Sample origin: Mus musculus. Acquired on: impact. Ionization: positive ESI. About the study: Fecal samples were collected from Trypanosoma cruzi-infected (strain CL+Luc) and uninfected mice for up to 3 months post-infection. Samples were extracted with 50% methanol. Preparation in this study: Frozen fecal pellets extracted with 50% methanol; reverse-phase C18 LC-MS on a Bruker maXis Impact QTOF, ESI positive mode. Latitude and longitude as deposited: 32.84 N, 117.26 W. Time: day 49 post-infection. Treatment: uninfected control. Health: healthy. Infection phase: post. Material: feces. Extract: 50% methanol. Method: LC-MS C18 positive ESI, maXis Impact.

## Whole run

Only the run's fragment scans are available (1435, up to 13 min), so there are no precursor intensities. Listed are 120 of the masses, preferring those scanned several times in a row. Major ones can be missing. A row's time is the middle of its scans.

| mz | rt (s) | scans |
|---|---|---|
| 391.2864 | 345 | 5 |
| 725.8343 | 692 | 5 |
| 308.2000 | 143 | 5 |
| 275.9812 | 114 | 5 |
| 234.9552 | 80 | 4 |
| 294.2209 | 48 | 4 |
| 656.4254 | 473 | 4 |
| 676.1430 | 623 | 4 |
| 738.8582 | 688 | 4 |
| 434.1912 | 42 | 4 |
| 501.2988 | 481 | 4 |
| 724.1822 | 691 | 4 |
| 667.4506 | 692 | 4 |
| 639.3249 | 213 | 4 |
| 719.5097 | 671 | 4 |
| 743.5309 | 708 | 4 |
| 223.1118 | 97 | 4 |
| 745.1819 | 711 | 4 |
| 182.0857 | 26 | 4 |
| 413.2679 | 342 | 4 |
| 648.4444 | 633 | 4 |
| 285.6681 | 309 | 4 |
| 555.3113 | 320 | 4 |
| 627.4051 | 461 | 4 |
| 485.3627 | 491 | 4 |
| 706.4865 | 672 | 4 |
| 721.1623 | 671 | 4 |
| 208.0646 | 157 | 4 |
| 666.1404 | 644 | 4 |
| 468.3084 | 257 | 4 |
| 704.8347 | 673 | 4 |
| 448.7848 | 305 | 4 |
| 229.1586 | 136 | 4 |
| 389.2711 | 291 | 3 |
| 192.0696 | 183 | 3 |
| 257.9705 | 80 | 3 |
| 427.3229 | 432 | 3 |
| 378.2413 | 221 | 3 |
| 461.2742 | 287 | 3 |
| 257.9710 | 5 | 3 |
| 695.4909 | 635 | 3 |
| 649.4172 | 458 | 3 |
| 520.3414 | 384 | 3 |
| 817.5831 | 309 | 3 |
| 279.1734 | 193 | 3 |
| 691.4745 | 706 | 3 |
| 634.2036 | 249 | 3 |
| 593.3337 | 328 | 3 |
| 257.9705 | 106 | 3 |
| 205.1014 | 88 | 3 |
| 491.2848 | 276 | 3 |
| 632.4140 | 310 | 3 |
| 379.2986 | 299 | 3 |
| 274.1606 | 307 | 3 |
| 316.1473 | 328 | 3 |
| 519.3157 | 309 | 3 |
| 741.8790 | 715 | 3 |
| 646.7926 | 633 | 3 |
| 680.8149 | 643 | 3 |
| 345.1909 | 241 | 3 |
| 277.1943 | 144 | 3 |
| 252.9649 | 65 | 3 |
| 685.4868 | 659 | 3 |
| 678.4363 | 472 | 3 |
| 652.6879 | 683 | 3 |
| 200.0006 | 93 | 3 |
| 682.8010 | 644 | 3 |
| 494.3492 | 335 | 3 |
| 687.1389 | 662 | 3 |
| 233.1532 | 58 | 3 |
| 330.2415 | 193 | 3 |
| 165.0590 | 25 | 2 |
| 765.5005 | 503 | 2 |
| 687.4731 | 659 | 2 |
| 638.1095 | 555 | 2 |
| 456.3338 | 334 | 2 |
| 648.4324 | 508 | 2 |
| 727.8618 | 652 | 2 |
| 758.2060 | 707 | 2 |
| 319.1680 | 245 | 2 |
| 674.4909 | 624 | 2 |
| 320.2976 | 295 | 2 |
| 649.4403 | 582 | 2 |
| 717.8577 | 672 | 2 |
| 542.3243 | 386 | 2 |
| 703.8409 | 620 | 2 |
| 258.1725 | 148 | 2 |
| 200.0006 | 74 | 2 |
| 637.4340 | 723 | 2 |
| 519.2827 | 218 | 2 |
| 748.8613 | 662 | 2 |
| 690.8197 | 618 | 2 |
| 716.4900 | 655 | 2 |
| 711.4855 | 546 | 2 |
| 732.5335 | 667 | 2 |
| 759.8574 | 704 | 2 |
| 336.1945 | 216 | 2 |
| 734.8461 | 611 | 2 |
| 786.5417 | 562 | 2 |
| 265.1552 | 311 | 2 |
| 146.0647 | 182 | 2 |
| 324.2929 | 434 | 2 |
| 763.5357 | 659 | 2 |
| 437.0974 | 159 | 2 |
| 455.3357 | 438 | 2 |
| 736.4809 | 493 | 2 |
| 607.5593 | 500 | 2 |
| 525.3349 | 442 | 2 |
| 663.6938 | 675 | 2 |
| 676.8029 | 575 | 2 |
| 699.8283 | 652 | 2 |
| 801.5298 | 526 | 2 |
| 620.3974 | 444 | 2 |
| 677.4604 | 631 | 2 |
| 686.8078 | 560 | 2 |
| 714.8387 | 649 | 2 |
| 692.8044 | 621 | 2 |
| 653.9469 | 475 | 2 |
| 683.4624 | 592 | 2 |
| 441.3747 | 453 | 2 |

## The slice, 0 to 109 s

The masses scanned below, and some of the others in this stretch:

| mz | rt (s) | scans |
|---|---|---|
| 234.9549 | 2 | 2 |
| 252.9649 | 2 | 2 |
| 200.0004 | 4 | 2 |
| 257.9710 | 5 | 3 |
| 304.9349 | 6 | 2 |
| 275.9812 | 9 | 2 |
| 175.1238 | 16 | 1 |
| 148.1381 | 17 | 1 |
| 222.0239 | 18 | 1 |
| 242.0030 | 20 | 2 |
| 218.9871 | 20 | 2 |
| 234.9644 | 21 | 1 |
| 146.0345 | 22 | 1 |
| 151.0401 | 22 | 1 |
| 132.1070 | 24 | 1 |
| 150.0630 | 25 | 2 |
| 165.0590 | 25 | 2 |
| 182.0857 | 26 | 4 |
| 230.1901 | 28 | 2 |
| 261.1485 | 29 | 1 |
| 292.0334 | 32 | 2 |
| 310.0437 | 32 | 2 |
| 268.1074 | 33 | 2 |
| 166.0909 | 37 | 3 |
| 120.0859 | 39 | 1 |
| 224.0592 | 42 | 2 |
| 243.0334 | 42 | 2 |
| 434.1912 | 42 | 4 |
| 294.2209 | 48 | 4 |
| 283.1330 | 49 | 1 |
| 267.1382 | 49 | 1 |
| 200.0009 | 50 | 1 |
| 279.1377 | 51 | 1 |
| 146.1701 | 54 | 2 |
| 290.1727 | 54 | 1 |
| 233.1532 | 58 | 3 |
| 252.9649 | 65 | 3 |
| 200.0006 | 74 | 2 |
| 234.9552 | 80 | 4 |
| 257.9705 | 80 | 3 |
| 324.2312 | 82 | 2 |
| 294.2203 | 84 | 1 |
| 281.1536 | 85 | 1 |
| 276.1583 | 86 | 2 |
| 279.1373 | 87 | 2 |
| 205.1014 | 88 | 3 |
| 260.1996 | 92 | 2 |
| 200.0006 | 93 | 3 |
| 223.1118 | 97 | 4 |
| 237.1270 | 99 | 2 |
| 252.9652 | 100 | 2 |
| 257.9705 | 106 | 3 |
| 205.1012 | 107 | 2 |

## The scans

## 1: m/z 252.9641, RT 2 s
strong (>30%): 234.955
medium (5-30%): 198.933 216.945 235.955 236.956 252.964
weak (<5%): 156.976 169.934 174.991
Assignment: Reads as inorganic or metal-containing ion. Confidence 0.80.

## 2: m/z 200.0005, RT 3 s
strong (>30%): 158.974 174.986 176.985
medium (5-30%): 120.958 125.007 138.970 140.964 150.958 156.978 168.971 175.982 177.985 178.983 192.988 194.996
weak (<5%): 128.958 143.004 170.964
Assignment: Reads as inorganic or metal-containing ion. Confidence 0.80.

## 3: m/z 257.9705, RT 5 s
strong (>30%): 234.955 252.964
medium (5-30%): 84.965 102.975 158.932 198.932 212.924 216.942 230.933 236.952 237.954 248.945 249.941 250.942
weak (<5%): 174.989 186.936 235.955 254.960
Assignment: Reads as inorganic or metal-containing ion. Confidence 0.80.

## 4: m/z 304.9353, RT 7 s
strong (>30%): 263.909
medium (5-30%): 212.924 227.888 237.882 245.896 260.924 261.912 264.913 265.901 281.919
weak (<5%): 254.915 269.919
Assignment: Reads as inorganic or metal-containing ion. Confidence 0.80.

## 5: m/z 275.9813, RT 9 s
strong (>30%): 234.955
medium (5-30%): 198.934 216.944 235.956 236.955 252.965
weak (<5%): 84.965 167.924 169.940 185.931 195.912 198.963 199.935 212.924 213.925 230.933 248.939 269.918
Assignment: Reads as inorganic or metal-containing ion. Confidence 0.80.

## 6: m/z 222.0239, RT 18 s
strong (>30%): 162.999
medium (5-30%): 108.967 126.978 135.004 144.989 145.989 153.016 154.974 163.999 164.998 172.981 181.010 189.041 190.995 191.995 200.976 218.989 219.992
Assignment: Likely calcium adduct ion: CaC4H12N3O3S+. Confidence 0.64.

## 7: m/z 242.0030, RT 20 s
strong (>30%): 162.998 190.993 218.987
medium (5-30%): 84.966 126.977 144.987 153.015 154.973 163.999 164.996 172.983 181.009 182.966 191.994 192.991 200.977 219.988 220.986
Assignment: Reads as inorganic or metal-containing ion. Confidence 0.80.

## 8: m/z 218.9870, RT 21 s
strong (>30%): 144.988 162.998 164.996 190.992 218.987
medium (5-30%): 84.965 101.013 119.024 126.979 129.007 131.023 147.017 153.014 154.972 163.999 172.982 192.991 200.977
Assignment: Precursor loses H2O to 200.977, CO to 190.992, CH2O2 to 172.982, C2H2O3 to 144.988. No formula scored well. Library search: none.

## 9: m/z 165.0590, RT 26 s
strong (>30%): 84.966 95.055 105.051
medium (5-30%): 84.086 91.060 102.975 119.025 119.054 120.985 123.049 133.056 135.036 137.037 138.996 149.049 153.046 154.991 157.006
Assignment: Reads as inorganic or metal-containing ion. A better scan would help confirm this. Confidence 0.72.

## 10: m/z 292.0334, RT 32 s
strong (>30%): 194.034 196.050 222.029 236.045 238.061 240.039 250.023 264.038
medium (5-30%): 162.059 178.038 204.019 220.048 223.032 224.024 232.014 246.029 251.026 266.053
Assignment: Likely calcium adduct ion: CaC12H14NO3S+. Confidence 0.84.

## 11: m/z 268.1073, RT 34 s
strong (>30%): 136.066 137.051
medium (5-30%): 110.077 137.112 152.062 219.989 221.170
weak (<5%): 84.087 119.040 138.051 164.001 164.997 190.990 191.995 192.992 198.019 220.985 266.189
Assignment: Ion formula C10H14N5O4+; adduct and structure open. A better scan would help confirm this. Some main peaks are unassigned, so the spectrum may be mixed.

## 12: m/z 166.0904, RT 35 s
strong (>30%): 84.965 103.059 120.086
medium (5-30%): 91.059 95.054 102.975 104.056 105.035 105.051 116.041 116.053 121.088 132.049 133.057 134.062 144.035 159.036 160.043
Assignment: Precursor loses CH2O2 to 120.086, C2H5NO2 to 91.059. Tentative composition C6H16NO2S+. Confidence 0.56.
Possible structures for C6H15NO2S [M+H]+ (probability):
34% C[SH](C)CCC(N)C(=O)O
66% none of these

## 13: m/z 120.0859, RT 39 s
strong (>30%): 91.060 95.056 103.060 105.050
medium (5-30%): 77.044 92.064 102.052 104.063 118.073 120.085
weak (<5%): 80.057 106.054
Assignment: Precursor loses NH3 to 103.060. Tentative composition C5H14NS+. This spectrum alone may not be enough to confirm it. Some main peaks are unassigned, so the spectrum may be mixed.

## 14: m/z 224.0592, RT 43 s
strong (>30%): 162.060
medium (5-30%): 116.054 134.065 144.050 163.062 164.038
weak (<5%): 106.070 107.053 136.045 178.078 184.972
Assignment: Tentative composition C7H14NO5S+. This ion alone may not settle the call. Confidence 0.67.

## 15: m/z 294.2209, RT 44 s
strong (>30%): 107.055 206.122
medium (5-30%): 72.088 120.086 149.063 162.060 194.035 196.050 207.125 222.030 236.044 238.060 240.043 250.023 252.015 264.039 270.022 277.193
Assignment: Formula candidates: C13H32N3O2S+, score 0.12. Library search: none.

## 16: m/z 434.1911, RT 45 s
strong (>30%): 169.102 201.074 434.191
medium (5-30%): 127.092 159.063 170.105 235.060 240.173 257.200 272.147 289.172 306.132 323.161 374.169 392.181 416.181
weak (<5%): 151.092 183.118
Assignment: Precursor loses H2O to 416.181, C2H2O to 392.181, C2H4O2 to 374.169. Likely formula C17H31N5O4S2 ([M+H]+, ion C17H32N5O4S2+). A better scan would help confirm this. Confidence 0.81.

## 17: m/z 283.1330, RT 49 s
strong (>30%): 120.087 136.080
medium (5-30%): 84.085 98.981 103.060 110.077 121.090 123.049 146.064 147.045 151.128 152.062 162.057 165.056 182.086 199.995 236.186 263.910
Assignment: Tentative composition C13H19N2O5+. A better scan would help confirm this.

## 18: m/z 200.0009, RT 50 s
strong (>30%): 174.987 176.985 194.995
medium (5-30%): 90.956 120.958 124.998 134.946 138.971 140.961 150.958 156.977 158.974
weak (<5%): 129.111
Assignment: Reads as inorganic or metal-containing ion. Confidence 0.80.

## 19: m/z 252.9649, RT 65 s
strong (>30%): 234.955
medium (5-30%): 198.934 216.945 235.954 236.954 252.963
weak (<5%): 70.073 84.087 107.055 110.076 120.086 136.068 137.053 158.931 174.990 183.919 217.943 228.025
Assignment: Reads as inorganic or metal-containing ion. Confidence 0.80.

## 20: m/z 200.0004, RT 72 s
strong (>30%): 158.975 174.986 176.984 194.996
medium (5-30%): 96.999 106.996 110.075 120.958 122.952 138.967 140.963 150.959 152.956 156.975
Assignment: Reads as inorganic or metal-containing ion. Confidence 0.80.

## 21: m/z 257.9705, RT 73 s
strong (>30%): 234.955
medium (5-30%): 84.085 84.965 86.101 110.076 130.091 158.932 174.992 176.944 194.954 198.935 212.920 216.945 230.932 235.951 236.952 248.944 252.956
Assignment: Reads as inorganic or metal-containing ion. Confidence 0.80.

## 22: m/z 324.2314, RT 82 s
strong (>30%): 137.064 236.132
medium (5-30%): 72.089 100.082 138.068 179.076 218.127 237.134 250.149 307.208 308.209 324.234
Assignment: Likely formula C17H29N3O3 ([M+H]+, ion C17H30N3O3+).

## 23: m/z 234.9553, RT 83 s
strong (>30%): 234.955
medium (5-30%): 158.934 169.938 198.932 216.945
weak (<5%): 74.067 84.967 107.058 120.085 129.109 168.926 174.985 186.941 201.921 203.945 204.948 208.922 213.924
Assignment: Reads as inorganic or metal-containing ion. A better scan would help confirm this. Confidence 0.78.

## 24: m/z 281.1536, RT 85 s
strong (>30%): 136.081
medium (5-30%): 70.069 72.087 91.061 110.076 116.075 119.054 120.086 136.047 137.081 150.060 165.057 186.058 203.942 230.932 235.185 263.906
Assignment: Likely formula C14H20N2O4 ([M+H]+, ion C14H21N2O4+). Some main peaks are unassigned, so the spectrum may be mixed.

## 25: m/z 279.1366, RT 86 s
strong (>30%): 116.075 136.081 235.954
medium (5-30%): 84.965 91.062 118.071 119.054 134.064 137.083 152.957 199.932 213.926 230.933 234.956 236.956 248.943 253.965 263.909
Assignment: Tentative composition C14H19N2O4+. A better scan would help confirm this. Some main peaks are unassigned, so the spectrum may be mixed.

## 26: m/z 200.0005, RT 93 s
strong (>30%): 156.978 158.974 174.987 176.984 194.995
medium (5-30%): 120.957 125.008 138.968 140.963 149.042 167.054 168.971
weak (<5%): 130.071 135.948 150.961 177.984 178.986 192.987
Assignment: Reads as inorganic or metal-containing ion. Confidence 0.80.

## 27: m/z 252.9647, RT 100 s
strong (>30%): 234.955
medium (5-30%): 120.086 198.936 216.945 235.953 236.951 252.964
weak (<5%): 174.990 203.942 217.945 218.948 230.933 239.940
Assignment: Reads as inorganic or metal-containing ion. Confidence 0.80.

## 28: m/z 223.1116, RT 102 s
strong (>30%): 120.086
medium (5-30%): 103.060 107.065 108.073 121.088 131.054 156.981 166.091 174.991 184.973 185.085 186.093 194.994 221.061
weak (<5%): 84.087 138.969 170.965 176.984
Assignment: Formula candidates: C8H19N2O3S+, score 0.10. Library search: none.

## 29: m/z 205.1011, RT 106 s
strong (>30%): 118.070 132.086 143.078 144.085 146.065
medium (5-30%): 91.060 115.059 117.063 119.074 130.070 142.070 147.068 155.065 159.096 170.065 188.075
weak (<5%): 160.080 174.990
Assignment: Precursor loses NH3 to 188.075, H2O + NH3 to 170.065, CH2O2 to 159.096, C2H5NO2 to 130.070. Likely formula C11H12N2O2 ([M+H]+, ion C11H13N2O2+). Some main peaks are unassigned, so the spectrum may be mixed.

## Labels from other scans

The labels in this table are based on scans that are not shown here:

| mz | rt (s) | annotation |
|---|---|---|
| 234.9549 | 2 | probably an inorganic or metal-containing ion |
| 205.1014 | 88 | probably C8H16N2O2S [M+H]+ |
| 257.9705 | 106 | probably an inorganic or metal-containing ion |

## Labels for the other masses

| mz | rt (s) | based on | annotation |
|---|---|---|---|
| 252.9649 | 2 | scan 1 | probably an inorganic or metal-containing ion |
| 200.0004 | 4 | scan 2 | probably an inorganic or metal-containing ion |
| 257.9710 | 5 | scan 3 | probably an inorganic or metal-containing ion |
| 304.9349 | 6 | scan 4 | probably an inorganic or metal-containing ion |
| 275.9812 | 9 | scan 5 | probably an inorganic or metal-containing ion |
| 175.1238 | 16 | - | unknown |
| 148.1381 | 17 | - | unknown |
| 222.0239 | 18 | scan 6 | probably a calcium adduct ion |
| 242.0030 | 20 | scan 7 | probably an inorganic or metal-containing ion |
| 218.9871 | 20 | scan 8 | unknown |
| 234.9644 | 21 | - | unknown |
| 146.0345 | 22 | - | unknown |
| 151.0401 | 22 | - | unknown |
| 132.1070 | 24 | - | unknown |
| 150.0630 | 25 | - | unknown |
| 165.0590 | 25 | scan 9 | probably an inorganic or metal-containing ion |
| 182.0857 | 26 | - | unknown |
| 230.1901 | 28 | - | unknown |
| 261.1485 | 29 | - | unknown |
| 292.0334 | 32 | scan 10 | probably a calcium adduct ion |
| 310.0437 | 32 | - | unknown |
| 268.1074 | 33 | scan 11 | probably C10H14N5O4+ (the spectrum may be mixed) |
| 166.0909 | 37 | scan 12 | tentatively C6H16NO2S+ |
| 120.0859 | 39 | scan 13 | tentatively C5H14NS+ (the spectrum may be mixed) |
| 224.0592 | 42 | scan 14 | tentatively C7H14NO5S+ |
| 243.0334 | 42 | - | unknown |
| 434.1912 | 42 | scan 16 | probably C17H31N5O4S2 [M+H]+ |
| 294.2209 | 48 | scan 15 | unknown |
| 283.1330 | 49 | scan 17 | tentatively C13H19N2O5+ |
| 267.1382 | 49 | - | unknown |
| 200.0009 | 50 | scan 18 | probably an inorganic or metal-containing ion |
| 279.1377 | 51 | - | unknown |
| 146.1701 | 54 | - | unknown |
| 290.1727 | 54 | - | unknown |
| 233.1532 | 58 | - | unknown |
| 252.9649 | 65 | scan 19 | probably an inorganic or metal-containing ion |
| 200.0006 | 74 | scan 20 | probably an inorganic or metal-containing ion |
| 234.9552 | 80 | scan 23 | probably an inorganic or metal-containing ion |
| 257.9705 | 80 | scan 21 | probably an inorganic or metal-containing ion |
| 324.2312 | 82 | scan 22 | probably C17H29N3O3 [M+H]+ |
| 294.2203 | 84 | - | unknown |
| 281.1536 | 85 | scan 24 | probably C14H20N2O4 [M+H]+ (the spectrum may be mixed) |
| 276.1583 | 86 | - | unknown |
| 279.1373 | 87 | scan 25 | tentatively C14H19N2O4+ (the spectrum may be mixed) |
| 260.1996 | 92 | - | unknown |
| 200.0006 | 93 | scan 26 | probably an inorganic or metal-containing ion |
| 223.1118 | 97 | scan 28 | unknown |
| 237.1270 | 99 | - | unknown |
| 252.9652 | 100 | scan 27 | probably an inorganic or metal-containing ion |
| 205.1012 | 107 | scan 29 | probably C11H12N2O2 [M+H]+ (the spectrum may be mixed) |